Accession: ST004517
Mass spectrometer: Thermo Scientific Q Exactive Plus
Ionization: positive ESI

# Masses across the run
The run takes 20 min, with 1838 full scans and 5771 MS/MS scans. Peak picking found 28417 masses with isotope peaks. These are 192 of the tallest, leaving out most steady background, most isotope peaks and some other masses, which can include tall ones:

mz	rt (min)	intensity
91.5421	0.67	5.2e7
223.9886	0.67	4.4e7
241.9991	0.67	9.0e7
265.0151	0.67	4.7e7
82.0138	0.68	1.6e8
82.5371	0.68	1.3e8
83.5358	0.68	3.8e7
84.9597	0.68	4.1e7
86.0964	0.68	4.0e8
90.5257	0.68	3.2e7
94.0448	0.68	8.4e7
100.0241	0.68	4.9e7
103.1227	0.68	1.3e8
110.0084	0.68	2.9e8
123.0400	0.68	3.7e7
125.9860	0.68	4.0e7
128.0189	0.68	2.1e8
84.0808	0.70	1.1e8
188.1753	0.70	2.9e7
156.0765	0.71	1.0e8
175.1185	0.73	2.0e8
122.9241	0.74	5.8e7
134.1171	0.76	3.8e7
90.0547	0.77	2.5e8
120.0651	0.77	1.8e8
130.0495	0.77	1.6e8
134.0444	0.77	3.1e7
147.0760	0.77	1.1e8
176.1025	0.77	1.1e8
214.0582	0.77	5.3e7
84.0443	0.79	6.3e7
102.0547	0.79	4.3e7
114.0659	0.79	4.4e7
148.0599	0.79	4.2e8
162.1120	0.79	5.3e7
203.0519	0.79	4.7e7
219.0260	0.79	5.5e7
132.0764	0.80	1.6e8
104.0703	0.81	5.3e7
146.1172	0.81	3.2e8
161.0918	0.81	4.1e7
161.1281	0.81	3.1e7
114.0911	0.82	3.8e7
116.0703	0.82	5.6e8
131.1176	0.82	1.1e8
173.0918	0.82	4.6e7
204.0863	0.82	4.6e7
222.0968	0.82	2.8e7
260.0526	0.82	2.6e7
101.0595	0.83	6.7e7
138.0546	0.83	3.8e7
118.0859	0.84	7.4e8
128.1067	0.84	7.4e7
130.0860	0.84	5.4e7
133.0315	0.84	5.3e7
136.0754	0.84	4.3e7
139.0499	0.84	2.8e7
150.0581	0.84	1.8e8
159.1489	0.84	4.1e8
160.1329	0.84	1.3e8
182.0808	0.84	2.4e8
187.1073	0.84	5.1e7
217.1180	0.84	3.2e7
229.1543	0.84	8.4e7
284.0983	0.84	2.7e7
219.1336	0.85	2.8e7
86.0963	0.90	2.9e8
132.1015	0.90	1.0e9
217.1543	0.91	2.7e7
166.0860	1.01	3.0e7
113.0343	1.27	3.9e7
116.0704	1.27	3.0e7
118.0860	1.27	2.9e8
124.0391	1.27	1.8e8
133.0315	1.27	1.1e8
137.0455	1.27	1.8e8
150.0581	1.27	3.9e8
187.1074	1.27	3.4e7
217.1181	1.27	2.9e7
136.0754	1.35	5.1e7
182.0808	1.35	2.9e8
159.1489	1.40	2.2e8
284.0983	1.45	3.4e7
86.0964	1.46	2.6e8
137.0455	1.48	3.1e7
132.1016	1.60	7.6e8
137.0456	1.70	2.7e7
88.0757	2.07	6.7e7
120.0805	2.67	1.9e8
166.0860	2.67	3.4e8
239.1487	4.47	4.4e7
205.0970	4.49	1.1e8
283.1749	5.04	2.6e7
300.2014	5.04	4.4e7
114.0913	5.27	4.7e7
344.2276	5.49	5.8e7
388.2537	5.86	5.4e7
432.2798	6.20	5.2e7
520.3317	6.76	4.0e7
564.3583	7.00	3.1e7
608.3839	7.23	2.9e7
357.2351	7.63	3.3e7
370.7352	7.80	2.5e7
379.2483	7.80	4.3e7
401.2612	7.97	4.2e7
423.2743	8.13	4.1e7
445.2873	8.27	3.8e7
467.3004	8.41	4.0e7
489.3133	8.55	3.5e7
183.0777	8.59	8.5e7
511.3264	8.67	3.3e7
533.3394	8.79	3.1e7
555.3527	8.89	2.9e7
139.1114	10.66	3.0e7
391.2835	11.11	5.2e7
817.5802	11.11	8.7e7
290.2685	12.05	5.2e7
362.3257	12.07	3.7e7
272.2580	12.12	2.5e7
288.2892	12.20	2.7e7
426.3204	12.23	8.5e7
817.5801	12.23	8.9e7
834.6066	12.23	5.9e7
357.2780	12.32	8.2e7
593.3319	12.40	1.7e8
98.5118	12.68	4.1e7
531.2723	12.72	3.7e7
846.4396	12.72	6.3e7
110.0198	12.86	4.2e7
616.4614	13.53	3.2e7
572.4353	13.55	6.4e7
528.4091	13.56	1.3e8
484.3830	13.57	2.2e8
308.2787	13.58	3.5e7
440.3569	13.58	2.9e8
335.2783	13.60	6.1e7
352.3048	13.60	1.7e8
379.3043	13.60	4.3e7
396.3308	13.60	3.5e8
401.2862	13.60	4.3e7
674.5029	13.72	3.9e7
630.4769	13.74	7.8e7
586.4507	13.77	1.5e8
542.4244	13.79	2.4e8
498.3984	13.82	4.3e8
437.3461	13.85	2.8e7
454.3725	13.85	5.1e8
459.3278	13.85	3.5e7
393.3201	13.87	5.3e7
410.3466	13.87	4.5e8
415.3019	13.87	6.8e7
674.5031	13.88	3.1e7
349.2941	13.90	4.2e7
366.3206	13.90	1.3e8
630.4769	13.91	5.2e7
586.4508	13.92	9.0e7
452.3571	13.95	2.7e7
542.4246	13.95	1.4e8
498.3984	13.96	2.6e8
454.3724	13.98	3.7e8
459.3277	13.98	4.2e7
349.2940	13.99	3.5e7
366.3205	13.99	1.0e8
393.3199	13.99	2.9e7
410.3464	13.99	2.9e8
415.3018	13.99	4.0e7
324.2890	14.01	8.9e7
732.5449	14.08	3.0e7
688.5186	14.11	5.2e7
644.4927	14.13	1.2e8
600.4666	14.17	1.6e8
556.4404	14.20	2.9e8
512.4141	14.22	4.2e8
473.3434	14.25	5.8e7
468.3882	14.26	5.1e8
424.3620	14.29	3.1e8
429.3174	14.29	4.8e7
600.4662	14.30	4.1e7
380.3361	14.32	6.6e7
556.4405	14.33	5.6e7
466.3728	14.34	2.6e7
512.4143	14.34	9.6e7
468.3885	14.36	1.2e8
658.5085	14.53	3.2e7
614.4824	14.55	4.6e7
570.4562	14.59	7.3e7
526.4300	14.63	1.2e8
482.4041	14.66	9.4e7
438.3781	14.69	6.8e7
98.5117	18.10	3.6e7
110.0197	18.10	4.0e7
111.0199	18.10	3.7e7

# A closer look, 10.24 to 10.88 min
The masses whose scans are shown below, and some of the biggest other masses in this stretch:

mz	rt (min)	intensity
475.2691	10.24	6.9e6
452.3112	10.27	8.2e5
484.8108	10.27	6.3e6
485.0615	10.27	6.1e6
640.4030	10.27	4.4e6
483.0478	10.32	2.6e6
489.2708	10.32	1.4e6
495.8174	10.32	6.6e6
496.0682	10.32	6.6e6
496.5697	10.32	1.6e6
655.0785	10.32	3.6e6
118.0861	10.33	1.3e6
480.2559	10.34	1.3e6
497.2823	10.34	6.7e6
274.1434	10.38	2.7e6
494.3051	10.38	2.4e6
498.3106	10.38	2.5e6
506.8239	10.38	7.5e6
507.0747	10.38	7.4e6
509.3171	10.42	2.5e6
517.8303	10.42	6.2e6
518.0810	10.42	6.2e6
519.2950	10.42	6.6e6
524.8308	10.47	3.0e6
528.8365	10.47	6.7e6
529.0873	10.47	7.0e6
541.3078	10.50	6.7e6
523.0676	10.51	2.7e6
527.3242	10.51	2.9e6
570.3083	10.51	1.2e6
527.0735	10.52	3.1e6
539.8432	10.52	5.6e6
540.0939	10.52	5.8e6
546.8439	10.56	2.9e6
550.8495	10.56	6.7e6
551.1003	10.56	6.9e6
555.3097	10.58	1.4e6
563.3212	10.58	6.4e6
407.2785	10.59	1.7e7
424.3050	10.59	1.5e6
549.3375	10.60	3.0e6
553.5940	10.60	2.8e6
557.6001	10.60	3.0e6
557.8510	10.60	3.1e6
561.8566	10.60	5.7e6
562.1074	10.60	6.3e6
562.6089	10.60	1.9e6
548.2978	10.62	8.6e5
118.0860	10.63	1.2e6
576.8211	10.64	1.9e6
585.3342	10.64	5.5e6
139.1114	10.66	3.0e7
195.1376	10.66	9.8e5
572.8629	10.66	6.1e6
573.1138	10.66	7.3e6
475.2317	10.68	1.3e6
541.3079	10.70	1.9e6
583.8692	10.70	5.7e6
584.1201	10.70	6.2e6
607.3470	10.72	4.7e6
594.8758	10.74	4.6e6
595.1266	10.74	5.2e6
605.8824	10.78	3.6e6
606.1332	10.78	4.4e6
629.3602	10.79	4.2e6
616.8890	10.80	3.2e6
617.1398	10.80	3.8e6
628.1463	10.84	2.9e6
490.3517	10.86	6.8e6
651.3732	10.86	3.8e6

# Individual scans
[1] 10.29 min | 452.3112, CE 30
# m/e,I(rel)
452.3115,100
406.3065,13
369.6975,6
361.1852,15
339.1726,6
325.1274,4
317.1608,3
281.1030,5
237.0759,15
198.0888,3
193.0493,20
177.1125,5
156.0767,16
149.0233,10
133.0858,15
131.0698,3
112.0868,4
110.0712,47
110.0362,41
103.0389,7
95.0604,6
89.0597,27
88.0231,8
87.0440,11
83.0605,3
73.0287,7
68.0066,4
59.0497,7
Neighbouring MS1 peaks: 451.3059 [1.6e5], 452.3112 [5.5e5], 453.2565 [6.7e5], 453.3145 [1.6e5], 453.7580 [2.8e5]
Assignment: C24H42N3O5+; most likely C24H41N3O5 as [M+H]+. No structure assigned. (p = 0.89).
Candidates for C24H41N3O5 [M+H]+, with the chance of each:
O=C(O)CCCCCCCCCCCCCCCCC(=O)NC(Cc1cnc[nH]1)C(=O)O (in silico) (0.19)
something else (0.81)

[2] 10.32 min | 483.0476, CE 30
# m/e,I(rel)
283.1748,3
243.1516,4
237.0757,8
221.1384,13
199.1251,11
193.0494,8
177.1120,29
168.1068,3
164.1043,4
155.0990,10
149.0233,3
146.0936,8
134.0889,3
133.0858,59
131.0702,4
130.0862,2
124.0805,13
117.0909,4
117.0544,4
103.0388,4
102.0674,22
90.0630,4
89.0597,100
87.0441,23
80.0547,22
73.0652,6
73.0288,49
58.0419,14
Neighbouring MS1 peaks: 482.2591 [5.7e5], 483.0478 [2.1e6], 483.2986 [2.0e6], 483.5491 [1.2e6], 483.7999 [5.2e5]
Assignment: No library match. No confident formula. Fragments with one fitting formula: 133.0858 C6H13O3+, 89.0597 C4H9O2+, 87.0441 C4H7O2+, 73.0652 C4H9O+, 73.0288 C3H5O2+. Often a marker: 133.0858 (polyethylene glycol unit), 89.0597 (polyethylene glycol unit); isomers are possible. The spectrum may be mixed.

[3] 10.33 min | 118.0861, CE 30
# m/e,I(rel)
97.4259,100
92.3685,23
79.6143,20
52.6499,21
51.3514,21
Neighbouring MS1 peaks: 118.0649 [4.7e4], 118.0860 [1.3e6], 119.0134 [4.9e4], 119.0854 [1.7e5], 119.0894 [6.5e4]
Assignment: Best ion formula, uncertain: C5H12NO2+. This scan alone may not settle the call. Some main peaks are unassigned, so the spectrum may be mixed.

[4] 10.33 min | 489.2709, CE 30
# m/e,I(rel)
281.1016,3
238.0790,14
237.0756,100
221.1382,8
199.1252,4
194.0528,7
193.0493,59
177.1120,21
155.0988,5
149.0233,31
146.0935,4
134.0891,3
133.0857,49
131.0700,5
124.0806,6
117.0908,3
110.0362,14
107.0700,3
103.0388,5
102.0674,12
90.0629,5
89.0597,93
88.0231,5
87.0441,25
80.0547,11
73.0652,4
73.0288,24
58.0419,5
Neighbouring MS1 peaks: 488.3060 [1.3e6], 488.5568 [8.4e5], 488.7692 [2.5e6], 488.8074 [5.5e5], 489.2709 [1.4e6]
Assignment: Best ion formula, uncertain: C25H37N4O6+. This spectrum alone may not be enough to confirm it. (p = 0.68) The spectrum may be mixed.

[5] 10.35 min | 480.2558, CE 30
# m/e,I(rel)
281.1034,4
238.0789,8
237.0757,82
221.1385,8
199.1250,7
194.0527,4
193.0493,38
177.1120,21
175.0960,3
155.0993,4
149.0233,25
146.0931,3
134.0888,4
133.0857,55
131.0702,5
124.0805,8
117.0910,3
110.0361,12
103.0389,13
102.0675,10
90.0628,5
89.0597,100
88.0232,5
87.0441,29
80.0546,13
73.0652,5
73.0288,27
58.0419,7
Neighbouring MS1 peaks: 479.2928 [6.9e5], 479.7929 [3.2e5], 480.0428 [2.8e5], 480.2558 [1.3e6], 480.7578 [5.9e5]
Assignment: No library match. Tentative formulas, best first: C18H43NO11P+, score 0.40. Fragments with one fitting formula: 133.0857 C6H13O3+, 103.0389 C4H7O3+, 89.0597 C4H9O2+, 87.0441 C4H7O2+, 73.0288 C3H5O2+. Often a marker: 133.0857 (polyethylene glycol unit), 89.0597 (polyethylene glycol unit); isomers are possible. The spectrum may be mixed.

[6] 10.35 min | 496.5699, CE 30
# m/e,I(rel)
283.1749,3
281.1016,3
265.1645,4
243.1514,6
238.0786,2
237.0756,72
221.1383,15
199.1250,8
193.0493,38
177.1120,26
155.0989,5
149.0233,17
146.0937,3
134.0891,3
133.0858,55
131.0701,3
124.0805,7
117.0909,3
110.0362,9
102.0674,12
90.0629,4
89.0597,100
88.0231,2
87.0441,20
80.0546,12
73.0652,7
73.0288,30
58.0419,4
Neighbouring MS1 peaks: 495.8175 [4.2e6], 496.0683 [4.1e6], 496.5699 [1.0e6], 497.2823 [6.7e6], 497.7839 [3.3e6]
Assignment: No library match. No confident formula. Fragments with one fitting formula: 133.0858 C6H13O3+, 89.0597 C4H9O2+, 87.0441 C4H7O2+, 73.0652 C4H9O+, 73.0288 C3H5O2+. Often a marker: 133.0858 (polyethylene glycol unit), 89.0597 (polyethylene glycol unit); isomers are possible. The spectrum may be mixed.

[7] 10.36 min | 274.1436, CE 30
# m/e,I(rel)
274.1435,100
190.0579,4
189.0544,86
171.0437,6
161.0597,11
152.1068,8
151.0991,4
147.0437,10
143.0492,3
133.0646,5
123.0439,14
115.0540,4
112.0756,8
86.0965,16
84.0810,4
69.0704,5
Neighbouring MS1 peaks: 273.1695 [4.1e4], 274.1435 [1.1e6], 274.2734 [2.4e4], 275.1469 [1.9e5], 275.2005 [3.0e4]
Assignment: [M+H]+ of C16H19NO3; best candidate, uncertain: O=C(C=CC=Cc1ccc(O)c(O)c1)N1CCCCC1. (p = 0.66).
Candidates for C16H19NO3 [M+H]+, with the chance of each:
O=C(C=CC=Cc1ccc(O)c(O)c1)N1CCCCC1 (0.66)
something else (0.34)

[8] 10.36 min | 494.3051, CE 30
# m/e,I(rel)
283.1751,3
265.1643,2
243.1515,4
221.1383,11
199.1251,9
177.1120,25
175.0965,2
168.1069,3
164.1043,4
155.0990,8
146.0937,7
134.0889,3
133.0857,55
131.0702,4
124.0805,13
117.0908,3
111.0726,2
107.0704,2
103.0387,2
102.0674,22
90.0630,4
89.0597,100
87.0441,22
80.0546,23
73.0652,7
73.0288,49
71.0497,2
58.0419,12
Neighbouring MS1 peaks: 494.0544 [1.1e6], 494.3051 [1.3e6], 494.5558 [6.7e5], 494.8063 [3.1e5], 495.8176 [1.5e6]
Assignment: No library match. No confident formula. Fragments with one fitting formula: 133.0857 C6H13O3+, 89.0597 C4H9O2+, 87.0441 C4H7O2+, 73.0652 C4H9O+, 73.0288 C3H5O2+. Often a marker: 133.0857 (polyethylene glycol unit), 89.0597 (polyethylene glycol unit); isomers are possible. The spectrum may be mixed.

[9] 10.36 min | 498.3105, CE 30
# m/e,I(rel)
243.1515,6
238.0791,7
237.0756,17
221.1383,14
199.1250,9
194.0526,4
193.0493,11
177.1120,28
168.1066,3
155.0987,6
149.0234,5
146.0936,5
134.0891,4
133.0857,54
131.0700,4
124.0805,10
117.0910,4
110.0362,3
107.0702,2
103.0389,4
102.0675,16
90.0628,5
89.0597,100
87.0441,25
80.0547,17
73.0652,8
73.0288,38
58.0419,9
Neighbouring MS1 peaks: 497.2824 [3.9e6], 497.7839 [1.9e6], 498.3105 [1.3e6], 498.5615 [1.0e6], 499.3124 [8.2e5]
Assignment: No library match. No confident formula. Fragments with one fitting formula: 133.0857 C6H13O3+, 89.0597 C4H9O2+, 87.0441 C4H7O2+, 73.0652 C4H9O+, 73.0288 C3H5O2+. Often a marker: 133.0857 (polyethylene glycol unit), 89.0597 (polyethylene glycol unit); isomers are possible. The spectrum may be mixed.

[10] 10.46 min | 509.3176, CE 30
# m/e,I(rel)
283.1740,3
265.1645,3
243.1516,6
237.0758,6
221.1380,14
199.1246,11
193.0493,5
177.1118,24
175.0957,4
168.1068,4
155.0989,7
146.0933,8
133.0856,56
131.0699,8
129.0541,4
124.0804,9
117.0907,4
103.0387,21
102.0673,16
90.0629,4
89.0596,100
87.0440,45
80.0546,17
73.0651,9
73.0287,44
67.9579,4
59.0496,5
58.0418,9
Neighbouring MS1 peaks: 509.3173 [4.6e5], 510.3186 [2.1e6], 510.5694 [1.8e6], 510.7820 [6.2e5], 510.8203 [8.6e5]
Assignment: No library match. No confident formula. Fragments with one fitting formula: 133.0856 C6H13O3+, 103.0387 C4H7O3+, 89.0596 C4H9O2+, 87.0440 C4H7O2+, 73.0287 C3H5O2+. Often a marker: 133.0856 (polyethylene glycol unit), 89.0596 (polyethylene glycol unit); isomers are possible. The spectrum may be mixed.

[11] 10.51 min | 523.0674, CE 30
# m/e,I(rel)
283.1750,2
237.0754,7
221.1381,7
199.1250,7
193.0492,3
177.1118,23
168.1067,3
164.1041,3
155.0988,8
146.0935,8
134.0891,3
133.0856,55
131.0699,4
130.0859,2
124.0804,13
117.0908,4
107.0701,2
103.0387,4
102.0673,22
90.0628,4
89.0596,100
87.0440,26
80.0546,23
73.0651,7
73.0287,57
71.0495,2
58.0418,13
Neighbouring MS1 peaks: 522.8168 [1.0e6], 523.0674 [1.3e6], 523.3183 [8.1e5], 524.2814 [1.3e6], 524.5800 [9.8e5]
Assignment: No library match. No confident formula. Fragments with one fitting formula: 133.0856 C6H13O3+, 89.0596 C4H9O2+, 87.0440 C4H7O2+, 73.0651 C4H9O+, 73.0287 C3H5O2+. Often a marker: 133.0856 (polyethylene glycol unit), 89.0596 (polyethylene glycol unit); isomers are possible. The spectrum may be mixed.

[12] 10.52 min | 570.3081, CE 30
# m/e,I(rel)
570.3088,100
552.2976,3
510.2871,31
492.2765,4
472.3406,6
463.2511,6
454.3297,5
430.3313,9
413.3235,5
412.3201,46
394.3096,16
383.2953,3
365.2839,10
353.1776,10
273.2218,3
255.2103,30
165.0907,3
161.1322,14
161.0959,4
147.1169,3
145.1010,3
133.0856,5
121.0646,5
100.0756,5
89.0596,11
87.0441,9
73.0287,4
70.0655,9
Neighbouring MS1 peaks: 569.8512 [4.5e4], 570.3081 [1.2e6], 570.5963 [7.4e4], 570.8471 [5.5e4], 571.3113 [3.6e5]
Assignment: C29H48NO8S+; most likely C29H47NO8S as [M+H]+. No structure assigned. (p = 0.93) Likely class: Steroids and steroid derivatives.

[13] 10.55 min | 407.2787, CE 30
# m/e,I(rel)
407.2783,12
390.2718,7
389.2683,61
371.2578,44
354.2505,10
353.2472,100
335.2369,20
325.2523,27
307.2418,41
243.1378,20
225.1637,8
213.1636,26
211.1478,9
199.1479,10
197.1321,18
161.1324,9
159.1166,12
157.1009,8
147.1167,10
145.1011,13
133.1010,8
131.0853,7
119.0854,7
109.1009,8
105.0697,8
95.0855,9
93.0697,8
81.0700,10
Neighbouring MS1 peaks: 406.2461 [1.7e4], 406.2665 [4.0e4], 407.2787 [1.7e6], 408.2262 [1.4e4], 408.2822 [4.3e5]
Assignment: Putatively 3-alpha-7-beta-12-keto (C24H38O5, [M+H]+): CC(CCC(=O)O)C1CCC2C3C(O)CC4CC(O)CCC4(C)C3CC(=O)C12C

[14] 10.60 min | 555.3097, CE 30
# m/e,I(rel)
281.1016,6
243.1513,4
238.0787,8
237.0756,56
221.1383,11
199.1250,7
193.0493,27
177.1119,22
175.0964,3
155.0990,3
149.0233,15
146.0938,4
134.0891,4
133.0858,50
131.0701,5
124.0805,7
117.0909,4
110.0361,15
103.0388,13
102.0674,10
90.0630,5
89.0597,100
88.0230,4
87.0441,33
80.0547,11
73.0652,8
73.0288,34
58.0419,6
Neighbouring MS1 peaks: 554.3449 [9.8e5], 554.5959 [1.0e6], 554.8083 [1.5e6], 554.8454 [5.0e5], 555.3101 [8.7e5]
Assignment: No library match. Tentative formulas, best first: C28H47N2O7S+, score 0.10. Fragments with one fitting formula: 133.0858 C6H13O3+, 103.0388 C4H7O3+, 89.0597 C4H9O2+, 87.0441 C4H7O2+, 73.0288 C3H5O2+. Often a marker: 133.0858 (polyethylene glycol unit), 89.0597 (polyethylene glycol unit); isomers are possible. The spectrum may be mixed.

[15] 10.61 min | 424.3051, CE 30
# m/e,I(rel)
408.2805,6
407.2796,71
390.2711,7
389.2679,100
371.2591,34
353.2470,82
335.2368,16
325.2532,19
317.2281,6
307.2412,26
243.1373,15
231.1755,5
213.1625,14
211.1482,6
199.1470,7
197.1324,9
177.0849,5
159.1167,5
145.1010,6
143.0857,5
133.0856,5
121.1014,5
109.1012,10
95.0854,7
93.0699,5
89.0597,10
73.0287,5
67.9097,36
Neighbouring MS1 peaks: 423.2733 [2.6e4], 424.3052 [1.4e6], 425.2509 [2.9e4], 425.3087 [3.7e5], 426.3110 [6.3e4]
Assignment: Comes out with scan 13, and together they fit one molecule, C24H38O5, as [M+H]+ there and [M+NH4]+ here. [M+NH4]+ of C24H38O5; best candidate, uncertain: 3-alpha-7-beta-12-keto, CC(CCC(=O)O)C1CCC2C3C(O)CC4CC(O)CCC4(C)C3CC(=O)C12C. (p = 0.62).
Candidates for C24H38O5 [M+NH4]+, with the chance of each:
3-alpha-7-beta-12-keto, CC(CCC(=O)O)C1CCC2C3C(O)CC4CC(O)CCC4(C)C3CC(=O)C12C (0.62)
3alpha,12beta-Dihydroxy-11-oxo-5beta-cholan-24-oic Acid, CC(CCC(=O)O)C1CCC2C3CCC4CC(O)CCC4(C)C3C(=O)C(O)C12C (0.05)
something else (0.33)

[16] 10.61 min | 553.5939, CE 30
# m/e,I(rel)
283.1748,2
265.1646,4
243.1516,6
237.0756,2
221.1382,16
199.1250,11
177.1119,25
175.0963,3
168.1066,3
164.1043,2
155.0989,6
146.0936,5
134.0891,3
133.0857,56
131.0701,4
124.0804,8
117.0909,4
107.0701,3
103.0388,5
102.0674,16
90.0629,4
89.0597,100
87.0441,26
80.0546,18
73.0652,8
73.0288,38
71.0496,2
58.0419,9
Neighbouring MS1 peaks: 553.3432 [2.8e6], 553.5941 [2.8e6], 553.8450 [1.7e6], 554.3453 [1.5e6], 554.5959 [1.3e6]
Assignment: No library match. No confident formula. Fragments with one fitting formula: 133.0857 C6H13O3+, 89.0597 C4H9O2+, 87.0441 C4H7O2+, 73.0652 C4H9O+, 73.0288 C3H5O2+. Often a marker: 133.0857 (polyethylene glycol unit), 89.0597 (polyethylene glycol unit); isomers are possible. The spectrum may be mixed.

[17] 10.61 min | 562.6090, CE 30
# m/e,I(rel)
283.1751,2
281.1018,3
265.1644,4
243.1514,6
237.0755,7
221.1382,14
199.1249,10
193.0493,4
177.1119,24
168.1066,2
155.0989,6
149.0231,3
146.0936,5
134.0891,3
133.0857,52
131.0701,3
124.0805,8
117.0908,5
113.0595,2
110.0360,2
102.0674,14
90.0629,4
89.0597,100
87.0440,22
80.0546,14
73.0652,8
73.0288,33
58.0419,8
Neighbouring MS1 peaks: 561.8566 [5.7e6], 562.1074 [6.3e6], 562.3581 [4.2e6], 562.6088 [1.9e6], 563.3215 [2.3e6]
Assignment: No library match. No confident formula. Fragments with one fitting formula: 133.0857 C6H13O3+, 89.0597 C4H9O2+, 87.0440 C4H7O2+, 73.0652 C4H9O+, 73.0288 C3H5O2+. Often a marker: 133.0857 (polyethylene glycol unit), 89.0597 (polyethylene glycol unit); isomers are possible. The spectrum may be mixed.

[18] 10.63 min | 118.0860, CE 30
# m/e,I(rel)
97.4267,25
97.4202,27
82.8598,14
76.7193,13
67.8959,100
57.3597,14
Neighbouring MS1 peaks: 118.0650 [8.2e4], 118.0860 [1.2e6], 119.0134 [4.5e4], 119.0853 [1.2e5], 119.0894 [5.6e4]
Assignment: Best ion formula, uncertain: C5H12NO2+. This scan alone may not settle the call. Some main peaks are unassigned, so the spectrum may be mixed.

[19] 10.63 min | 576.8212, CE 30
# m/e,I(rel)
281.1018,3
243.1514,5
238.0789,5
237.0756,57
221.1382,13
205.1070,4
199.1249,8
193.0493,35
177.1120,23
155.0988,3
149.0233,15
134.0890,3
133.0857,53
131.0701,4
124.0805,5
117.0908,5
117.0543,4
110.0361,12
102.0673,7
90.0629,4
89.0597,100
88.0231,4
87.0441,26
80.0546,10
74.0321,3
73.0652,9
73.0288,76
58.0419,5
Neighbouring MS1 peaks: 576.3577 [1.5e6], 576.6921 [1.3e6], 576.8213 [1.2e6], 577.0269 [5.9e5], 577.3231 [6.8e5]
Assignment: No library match. No confident formula. Fragments with one fitting formula: 133.0857 C6H13O3+, 89.0597 C4H9O2+, 87.0441 C4H7O2+, 73.0652 C4H9O+, 73.0288 C3H5O2+. Often a marker: 133.0857 (polyethylene glycol unit), 89.0597 (polyethylene glycol unit); isomers are possible. The spectrum may be mixed.

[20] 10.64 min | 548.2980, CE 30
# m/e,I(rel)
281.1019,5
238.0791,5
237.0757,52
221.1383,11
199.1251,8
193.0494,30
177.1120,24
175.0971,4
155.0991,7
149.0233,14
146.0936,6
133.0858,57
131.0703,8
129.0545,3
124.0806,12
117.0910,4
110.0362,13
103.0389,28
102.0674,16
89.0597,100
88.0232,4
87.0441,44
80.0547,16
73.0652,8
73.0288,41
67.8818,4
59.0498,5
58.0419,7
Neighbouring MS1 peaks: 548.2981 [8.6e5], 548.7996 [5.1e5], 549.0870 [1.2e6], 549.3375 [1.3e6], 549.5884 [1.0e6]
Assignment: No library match. Tentative formulas, best first: C26H47NO9P+, score 0.72. The first would be C26H46NO9P as [M+H]+. Fragments with one fitting formula: 133.0858 C6H13O3+, 103.0389 C4H7O3+, 89.0597 C4H9O2+, 87.0441 C4H7O2+, 73.0288 C3H5O2+. Often a marker: 133.0858 (polyethylene glycol unit), 89.0597 (polyethylene glycol unit); isomers are possible. The spectrum may be mixed.

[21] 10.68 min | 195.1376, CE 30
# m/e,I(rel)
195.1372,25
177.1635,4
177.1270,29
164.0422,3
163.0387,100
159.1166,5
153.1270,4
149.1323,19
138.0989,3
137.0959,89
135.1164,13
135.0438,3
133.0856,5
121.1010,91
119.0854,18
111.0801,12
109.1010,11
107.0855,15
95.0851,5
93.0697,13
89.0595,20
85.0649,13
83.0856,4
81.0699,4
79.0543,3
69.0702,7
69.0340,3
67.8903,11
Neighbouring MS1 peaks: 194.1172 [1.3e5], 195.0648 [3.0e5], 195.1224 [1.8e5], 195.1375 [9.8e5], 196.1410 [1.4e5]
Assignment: Composition C12H19O2+; not identified further. (p = 0.99)

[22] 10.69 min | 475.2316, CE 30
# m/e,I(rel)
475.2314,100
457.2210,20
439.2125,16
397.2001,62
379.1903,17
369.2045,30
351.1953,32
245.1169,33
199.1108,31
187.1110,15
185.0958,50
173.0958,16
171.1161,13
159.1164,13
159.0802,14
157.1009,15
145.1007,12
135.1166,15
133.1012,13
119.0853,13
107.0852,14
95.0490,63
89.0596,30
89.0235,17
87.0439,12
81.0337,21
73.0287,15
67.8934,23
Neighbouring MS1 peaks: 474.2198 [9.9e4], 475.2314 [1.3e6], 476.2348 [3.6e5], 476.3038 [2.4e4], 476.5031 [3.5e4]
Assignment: C26H35O8+; most likely C26H34O8 as [M+H]+. No structure assigned. (p = 0.82)

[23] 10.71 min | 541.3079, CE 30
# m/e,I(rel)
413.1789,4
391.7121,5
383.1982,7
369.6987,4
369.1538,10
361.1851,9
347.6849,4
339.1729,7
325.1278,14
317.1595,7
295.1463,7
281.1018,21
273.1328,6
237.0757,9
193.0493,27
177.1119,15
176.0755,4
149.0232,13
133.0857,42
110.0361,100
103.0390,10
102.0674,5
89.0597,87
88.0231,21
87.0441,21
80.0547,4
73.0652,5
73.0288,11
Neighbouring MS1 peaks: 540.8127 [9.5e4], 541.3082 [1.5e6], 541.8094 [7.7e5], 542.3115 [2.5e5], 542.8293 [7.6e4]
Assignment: Formula only (level 4): C23H40N8O7, [M+H]+.

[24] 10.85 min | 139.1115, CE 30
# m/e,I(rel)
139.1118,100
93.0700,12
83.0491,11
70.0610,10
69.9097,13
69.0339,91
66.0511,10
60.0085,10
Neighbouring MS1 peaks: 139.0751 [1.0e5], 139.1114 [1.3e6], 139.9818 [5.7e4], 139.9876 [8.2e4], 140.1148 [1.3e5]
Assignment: C9H15O+; most likely C9H14O as [M+H]+. No structure assigned. (p = 0.86).
Candidates for C9H14O [M+H]+, with the chance of each:
Isophorone, CC1=CC(=O)CC(C)(C)C1 (0.50)
3,4,5-trimethylcyclohex-2-en-1-one, CC1=CC(=O)CC(C)C1C (0.10)
3,5,6-trimethylcyclohex-2-en-1-one, CC1=CC(=O)C(C)C(C)C1 (0.08)
something else (0.32)

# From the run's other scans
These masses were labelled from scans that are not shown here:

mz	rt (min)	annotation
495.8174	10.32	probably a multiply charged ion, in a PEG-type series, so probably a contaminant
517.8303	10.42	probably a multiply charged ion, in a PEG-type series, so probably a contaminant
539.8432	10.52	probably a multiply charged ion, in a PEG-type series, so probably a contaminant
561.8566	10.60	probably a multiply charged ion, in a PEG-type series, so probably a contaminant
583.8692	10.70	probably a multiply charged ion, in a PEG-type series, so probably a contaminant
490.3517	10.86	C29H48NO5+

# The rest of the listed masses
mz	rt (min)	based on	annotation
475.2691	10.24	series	probably an ethoxylated polymer, one of a series with steps of C2H4O
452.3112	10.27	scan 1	probably C24H41N3O5 [M+H]+
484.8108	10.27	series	probably an ethoxylated polymer, one of a series with steps of C2H4O
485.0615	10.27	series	probably an ethoxylated polymer, one of a series with steps of C2H4O
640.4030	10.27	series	probably an ethoxylated polymer, one of a series with steps of C2H4O
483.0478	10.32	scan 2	not assigned
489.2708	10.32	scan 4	tentatively C25H37N4O6+ (the spectrum may be mixed)
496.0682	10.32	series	probably an ethoxylated polymer, one of a series with steps of C2H4O
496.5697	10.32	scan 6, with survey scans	probably an isotope peak of 496.0682
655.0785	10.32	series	probably an ethoxylated polymer, one of a series with steps of C2H4O
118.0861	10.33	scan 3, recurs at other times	tentatively C5H12NO2+ (the spectrum may be mixed) (perhaps background, or a peak's tail)
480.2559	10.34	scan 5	not assigned
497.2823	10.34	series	probably an ethoxylated polymer, one of a series with steps of C2H4O
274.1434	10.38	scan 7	tentatively O=C(C=CC=Cc1ccc(O)c(O)c1)N1CCCCC1, C16H19NO3 [M+H]+
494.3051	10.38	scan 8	not assigned
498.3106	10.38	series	probably an ethoxylated polymer, one of a series with steps of C2H4O
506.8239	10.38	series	probably an ethoxylated polymer, one of a series with steps of C2H4O
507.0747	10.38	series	probably an ethoxylated polymer, one of a series with steps of C2H4O
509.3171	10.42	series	probably an ethoxylated polymer, one of a series with steps of C2H4O
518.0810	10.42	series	probably an ethoxylated polymer, one of a series with steps of C2H4O
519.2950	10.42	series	probably an ethoxylated polymer, one of a series with steps of C2H4O
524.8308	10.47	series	probably an ethoxylated polymer, one of a series with steps of C2H4O
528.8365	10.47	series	probably an ethoxylated polymer, one of a series with steps of C2H4O
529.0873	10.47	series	probably an ethoxylated polymer, one of a series with steps of C2H4O
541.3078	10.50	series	probably an ethoxylated polymer, one of a series with steps of C2H4O
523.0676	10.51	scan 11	not assigned
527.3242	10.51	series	probably an ethoxylated polymer, one of a series with steps of C2H4O
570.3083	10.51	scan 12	probably C29H47NO8S [M+H]+
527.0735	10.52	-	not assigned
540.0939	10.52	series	probably an ethoxylated polymer, one of a series with steps of C2H4O
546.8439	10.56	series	probably an ethoxylated polymer, one of a series with steps of C2H4O
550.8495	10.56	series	probably an ethoxylated polymer, one of a series with steps of C2H4O
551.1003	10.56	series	probably an ethoxylated polymer, one of a series with steps of C2H4O
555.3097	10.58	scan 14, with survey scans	probably an isotope peak of 554.8081
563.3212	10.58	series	probably an ethoxylated polymer, one of a series with steps of C2H4O
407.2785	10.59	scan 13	putatively 3-alpha-7-beta-12-keto, C24H38O5 [M+H]+
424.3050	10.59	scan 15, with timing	probably [M+NH4]+ of the molecule that gives 407.2785 (putatively 3-alpha-7-beta-12-keto)
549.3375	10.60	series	probably an ethoxylated polymer, one of a series with steps of C2H4O
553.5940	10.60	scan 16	not assigned
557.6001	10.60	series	probably an ethoxylated polymer, one of a series with steps of C2H4O
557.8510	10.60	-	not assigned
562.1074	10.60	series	probably an ethoxylated polymer, one of a series with steps of C2H4O
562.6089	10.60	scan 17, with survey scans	probably an isotope peak of 562.1074
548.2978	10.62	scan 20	not assigned
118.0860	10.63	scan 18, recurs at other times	tentatively C5H12NO2+ (the spectrum may be mixed) (perhaps background, or a peak's tail)
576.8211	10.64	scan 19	not assigned
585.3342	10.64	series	probably an ethoxylated polymer, one of a series with steps of C2H4O
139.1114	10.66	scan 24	probably C9H14O [M+H]+
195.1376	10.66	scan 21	C12H19O2+
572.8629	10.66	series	probably an ethoxylated polymer, one of a series with steps of C2H4O
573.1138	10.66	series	probably an ethoxylated polymer, one of a series with steps of C2H4O
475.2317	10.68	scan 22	probably C26H34O8 [M+H]+
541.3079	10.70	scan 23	probably C23H40N8O7 [M+H]+
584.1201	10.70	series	probably an ethoxylated polymer, one of a series with steps of C2H4O
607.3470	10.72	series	probably an ethoxylated polymer, one of a series with steps of C2H4O
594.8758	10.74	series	probably an ethoxylated polymer, one of a series with steps of C2H4O
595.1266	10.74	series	probably an ethoxylated polymer, one of a series with steps of C2H4O
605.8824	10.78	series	probably an ethoxylated polymer, one of a series with steps of C2H4O
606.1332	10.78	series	probably an ethoxylated polymer, one of a series with steps of C2H4O
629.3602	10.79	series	probably an ethoxylated polymer, one of a series with steps of C2H4O
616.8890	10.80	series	probably an ethoxylated polymer, one of a series with steps of C2H4O
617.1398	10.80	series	probably an ethoxylated polymer, one of a series with steps of C2H4O
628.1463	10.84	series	probably an ethoxylated polymer, one of a series with steps of C2H4O
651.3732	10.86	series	probably an ethoxylated polymer, one of a series with steps of C2H4O

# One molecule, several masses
- At 10.59 min, 2 masses probably come from one molecule, putatively 3-alpha-7-beta-12-keto (C24H38O5): 407.2785 [M+H]+ and 424.3050 [M+NH4]+.